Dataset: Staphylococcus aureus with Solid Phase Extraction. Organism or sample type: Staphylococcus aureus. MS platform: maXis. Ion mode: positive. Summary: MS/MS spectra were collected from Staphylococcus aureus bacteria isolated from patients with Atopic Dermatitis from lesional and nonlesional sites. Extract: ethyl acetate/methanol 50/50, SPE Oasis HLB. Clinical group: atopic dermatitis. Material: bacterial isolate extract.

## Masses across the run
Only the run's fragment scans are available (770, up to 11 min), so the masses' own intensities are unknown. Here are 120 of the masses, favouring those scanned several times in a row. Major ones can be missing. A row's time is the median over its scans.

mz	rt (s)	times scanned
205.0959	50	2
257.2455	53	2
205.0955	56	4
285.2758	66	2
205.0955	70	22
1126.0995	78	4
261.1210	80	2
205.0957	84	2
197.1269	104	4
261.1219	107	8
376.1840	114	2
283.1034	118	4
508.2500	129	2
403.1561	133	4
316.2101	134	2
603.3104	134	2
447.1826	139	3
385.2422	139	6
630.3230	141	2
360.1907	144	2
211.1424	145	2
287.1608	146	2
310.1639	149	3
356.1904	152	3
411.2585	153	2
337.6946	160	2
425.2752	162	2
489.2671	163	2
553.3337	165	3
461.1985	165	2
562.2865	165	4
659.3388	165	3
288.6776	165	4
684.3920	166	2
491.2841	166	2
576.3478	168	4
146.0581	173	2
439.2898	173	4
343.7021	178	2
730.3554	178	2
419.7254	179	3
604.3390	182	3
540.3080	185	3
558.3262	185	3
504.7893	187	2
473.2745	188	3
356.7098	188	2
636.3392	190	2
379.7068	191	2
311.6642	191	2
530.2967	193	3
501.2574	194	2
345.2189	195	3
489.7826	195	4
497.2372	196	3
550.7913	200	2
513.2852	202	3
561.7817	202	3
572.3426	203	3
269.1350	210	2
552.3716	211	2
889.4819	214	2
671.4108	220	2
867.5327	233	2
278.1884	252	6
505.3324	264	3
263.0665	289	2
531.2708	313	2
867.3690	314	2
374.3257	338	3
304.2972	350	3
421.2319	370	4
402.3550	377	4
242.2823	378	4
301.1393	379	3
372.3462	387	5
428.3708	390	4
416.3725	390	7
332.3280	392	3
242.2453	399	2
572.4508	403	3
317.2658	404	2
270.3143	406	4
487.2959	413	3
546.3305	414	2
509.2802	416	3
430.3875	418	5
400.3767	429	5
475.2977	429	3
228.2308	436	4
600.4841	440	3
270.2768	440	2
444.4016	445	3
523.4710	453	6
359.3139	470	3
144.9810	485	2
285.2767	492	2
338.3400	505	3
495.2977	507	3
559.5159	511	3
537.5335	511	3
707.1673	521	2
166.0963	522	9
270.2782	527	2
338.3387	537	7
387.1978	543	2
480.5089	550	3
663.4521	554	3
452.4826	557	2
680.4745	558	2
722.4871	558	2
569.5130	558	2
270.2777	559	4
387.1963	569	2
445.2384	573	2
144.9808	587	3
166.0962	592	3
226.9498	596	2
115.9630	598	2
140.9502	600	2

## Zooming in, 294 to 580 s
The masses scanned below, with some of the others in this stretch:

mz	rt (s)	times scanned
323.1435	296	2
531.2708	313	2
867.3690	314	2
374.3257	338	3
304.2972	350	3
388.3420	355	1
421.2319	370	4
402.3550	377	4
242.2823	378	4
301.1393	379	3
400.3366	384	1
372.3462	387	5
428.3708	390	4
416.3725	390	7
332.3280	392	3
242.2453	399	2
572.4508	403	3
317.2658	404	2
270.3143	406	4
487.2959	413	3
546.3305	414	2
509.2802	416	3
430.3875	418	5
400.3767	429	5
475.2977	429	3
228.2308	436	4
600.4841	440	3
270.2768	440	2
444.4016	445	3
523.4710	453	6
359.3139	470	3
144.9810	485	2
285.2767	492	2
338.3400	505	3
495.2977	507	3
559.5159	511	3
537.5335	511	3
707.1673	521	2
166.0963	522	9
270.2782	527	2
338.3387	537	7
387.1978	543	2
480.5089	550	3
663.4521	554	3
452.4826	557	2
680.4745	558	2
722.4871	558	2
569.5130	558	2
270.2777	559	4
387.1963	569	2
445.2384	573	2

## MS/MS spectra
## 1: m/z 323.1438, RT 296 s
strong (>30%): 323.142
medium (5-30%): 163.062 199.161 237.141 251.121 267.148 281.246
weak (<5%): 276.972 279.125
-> Best ion formula, uncertain: C15H24NaO6+. A better scan would help confirm this.

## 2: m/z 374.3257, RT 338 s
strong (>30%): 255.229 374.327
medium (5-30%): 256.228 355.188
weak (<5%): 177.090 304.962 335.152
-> [M]+ of C21H44NO4; a weak lead is bis(2-hydroxyethyl)-methyl-(2-tetradecanoyloxyethyl)azanium, CCCCCCCCCCCCCC(=O)OCC[N+](C)(CCO)CCO or something close to it. A better scan would help confirm this.
Peaks: 255.229 = C16H31O2+ (loss of C5H13NO2); 256.228 = C15H30NO2+ (loss of C6H14O2); 374.327 = C21H44NO4+ (precursor)

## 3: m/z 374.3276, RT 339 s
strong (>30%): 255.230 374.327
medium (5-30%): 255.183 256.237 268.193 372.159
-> C21H44NO4+; most likely C21H44NO4 as [M]+. No structure assigned. A better scan would help confirm this.
Peaks: 255.230 = C16H31O2+ (loss of C5H13NO2); 374.327 = C21H44NO4+ (precursor)
Possible structures for C21H44NO4 [M]+ (probability): bis(2-hydroxyethyl)-methyl-(2-tetradecanoyloxyethyl)azanium, CCCCCCCCCCCCCC(=O)OCC[N+](C)(CCO)CCO: 0.42; not listed: 0.58

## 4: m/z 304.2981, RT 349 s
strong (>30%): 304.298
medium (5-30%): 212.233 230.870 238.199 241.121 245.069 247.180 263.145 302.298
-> Best ion formula, uncertain: C21H38N+. A better scan would help confirm this. Much of the strong signal is not assigned to this ion.

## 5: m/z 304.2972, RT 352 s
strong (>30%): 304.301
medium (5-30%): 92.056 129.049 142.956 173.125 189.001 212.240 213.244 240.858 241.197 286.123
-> Best ion formula, uncertain: C21H38N+. A better scan would help confirm this.

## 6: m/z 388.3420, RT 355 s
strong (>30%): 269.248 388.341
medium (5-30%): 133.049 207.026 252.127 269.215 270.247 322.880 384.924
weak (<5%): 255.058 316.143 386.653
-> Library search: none. Candidate ion formulas, none certain: C22H46NO4+ 0.10.

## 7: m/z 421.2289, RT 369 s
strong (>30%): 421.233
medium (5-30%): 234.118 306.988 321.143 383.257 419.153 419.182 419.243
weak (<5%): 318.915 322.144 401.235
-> Ion formula C18H39NaO7P+; adduct and structure open. A better scan would help confirm this.

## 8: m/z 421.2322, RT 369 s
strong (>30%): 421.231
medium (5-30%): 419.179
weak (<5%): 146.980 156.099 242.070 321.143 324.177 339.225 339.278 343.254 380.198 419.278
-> Ion formula C18H39NaO7P+; adduct and structure open. A better scan would help confirm this.

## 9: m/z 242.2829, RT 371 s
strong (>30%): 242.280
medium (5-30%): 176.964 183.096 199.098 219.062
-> Best ion formula, uncertain: C16H36N+.

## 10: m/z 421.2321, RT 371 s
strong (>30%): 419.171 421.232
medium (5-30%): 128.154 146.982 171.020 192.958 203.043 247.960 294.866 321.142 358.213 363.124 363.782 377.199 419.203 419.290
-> Best ion formula, uncertain: C18H39NaO7P+.

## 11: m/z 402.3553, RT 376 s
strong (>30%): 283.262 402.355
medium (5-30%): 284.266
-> [M]+ of C23H48NO4; probably 2-hexadecanoyloxyethyl-bis(2-hydroxyethyl)-methylazanium, CCCCCCCCCCCCCCCC(=O)OCC[N+](C)(CCO)CCO or a near isomer.
Peaks: 283.262 = C18H35O2+ (loss of C5H13NO2); 402.355 = C23H48NO4+ (precursor)

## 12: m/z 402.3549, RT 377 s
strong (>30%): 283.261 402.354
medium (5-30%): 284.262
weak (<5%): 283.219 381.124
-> [M]+ of C23H48NO4; a weak lead is 2-hexadecanoyloxyethyl-bis(2-hydroxyethyl)-methylazanium, CCCCCCCCCCCCCCCC(=O)OCC[N+](C)(CCO)CCO or something close to it.
Peaks: 283.261 = C18H35O2+ (loss of C5H13NO2); 402.354 = C23H48NO4+ (precursor)

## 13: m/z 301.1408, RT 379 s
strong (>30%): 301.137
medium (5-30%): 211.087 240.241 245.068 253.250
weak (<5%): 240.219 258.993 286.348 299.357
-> Best ion formula, uncertain: C16H22NaO4+. A better scan would help confirm this.

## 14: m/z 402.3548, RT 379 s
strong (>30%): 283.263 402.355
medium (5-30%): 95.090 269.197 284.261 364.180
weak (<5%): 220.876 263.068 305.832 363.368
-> [M]+ of C23H48NO4; a weak lead is 2-hexadecanoyloxyethyl-bis(2-hydroxyethyl)-methylazanium, CCCCCCCCCCCCCCCC(=O)OCC[N+](C)(CCO)CCO or something close to it. A better scan would help confirm this.
Peaks: 283.263 = C18H35O2+ (loss of C5H13NO2); 402.355 = C23H48NO4+ (precursor)

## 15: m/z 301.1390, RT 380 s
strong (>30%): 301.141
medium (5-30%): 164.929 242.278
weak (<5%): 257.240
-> Ion formula C16H22NaO4+; adduct and structure open. This ion alone may not settle the call.

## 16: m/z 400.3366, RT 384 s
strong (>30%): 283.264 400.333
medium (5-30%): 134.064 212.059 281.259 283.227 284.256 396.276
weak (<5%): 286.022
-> Best ion formula, uncertain: C23H46NO4+. A better scan would help confirm this.
Peaks: 283.227 = C17H31O3+ (loss of C6H15NO); 283.264 = C18H35O2+ (loss of C5H11NO2); 284.256 = C17H34NO2+ (loss of C6H12O2)

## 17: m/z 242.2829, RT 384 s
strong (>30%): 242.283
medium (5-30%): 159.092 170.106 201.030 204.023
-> Best ion formula, uncertain: C16H36N+.

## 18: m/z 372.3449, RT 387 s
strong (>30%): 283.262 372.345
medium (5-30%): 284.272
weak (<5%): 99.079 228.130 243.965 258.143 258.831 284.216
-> Best ion formula, uncertain: C22H46NO3+.
Peaks: 99.079 = C6H11O+; 283.262 = C18H35O2+ (loss of C4H11NO); 372.345 = C22H46NO3+ (precursor)

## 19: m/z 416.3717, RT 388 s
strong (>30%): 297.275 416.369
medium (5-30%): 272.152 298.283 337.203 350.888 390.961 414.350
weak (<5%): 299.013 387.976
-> Best ion formula, uncertain: C24H50NO4+.
Peaks: 297.275 = C19H37O2+ (loss of C5H13NO2); 416.369 = C24H50NO4+ (precursor)

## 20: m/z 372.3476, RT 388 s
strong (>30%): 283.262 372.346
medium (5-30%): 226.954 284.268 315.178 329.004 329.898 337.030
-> Best ion formula, uncertain: C22H46NO3+.
Peaks: 283.262 = C18H35O2+ (loss of C4H11NO); 372.346 = C22H46NO3+ (precursor)

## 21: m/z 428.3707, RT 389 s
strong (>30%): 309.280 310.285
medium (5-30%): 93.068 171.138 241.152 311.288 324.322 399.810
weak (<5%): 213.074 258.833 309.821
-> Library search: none. Candidate ion formulas, none certain: C25H50NO4+ 0.59. If C25H50NO4+: assigned product ions: 324.322 C21H42NO+, 309.280 C20H37O2+, 171.138 C10H19O2+, 93.068 C7H9+.

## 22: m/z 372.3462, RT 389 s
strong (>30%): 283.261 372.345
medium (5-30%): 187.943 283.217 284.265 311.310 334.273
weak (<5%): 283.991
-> Best ion formula, uncertain: C22H46NO3+.
Peaks: 283.261 = C18H35O2+ (loss of C4H11NO); 372.345 = C22H46NO3+ (precursor)

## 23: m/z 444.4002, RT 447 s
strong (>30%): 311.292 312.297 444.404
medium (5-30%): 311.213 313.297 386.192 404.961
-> Best ion formula, uncertain: C26H54NO4+.
Peaks: 311.292 = C20H39O2+ (loss of C6H15NO2); 444.404 = C26H54NO4+ (precursor)
Possible structures for C26H54NO4 [M]+ (probability): CCCCCCCCCCCCCCCCCC(=O)OCC[N+](C)(C)CCOCCO (in silico): 0.11; not listed: 0.89

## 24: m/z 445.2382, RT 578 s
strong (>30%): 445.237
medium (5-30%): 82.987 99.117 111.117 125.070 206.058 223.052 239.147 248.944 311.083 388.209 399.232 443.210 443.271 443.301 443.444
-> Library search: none. No formula scored well. Mass differences fit CH2O2 to 399.232. Small ions: 111.117 C8H15+, 99.117 C7H15+.

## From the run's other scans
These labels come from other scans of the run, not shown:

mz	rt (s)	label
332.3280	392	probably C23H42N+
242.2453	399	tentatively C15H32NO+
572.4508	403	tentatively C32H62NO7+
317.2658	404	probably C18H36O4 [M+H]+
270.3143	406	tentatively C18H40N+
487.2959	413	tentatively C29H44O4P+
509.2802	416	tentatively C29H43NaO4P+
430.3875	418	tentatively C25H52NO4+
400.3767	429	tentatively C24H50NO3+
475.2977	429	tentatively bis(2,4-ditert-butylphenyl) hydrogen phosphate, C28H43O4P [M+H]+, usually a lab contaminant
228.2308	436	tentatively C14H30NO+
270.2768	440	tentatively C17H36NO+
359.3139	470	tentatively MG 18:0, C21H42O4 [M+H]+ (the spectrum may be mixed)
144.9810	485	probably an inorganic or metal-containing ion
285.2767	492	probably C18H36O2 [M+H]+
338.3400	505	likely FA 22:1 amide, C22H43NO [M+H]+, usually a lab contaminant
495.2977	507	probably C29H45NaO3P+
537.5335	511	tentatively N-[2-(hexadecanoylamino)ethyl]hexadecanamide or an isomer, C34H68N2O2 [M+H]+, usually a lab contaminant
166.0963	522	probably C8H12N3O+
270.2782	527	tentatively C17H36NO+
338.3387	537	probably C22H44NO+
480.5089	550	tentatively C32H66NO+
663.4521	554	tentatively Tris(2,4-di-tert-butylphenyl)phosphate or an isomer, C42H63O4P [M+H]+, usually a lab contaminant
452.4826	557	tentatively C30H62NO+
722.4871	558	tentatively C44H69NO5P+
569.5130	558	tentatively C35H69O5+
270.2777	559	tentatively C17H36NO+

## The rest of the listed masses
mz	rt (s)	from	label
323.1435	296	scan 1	tentatively C15H24NaO6+
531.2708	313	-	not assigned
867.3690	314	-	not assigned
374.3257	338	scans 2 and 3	tentatively bis(2-hydroxyethyl)-methyl-(2-tetradecanoyloxyethyl)azanium or an isomer, C21H44NO4 [M]+, usually a lab contaminant
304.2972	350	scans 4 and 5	tentatively C21H38N+ (the spectrum may be mixed)
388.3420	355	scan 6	not assigned
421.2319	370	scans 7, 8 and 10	probably C18H39NaO7P+
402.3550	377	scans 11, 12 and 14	likely 2-hexadecanoyloxyethyl-bis(2-hydroxyethyl)-methylazanium or an isomer, C23H48NO4 [M]+, usually a lab contaminant
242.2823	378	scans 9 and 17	tentatively C16H36N+
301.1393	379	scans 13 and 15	tentatively C16H22NaO4+
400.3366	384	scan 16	tentatively C23H46NO4+
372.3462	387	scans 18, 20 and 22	tentatively C22H46NO3+
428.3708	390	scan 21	not assigned
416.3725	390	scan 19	tentatively C24H50NO4+
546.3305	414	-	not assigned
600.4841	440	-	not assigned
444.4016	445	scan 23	tentatively C26H54NO4+
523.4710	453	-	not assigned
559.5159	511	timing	probably [M+Na]+ of the molecule that gives 537.5335 (tentatively N-[2-(hexadecanoylamino)ethyl]hexadecanamide or an isomer), usually a lab contaminant
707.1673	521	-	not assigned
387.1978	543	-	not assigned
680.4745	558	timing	probably [M+NH4]+ of the molecule that gives 663.4521 (tentatively Tris(2,4-di-tert-butylphenyl)phosphate or an isomer), usually a lab contaminant
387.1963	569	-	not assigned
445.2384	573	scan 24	not assigned

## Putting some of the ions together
- At 511 s, 2 masses probably come from one molecule, tentatively N-[2-(hexadecanoylamino)ethyl]hexadecanamide or an isomer (C34H68N2O2), usually a lab contaminant: 537.5335 [M+H]+ and 559.5159 [M+Na]+.
- At 554 s, 2 masses probably come from one molecule, tentatively Tris(2,4-di-tert-butylphenyl)phosphate or an isomer (C42H63O4P), usually a lab contaminant: 663.4521 [M+H]+ and 680.4745 [M+NH4]+.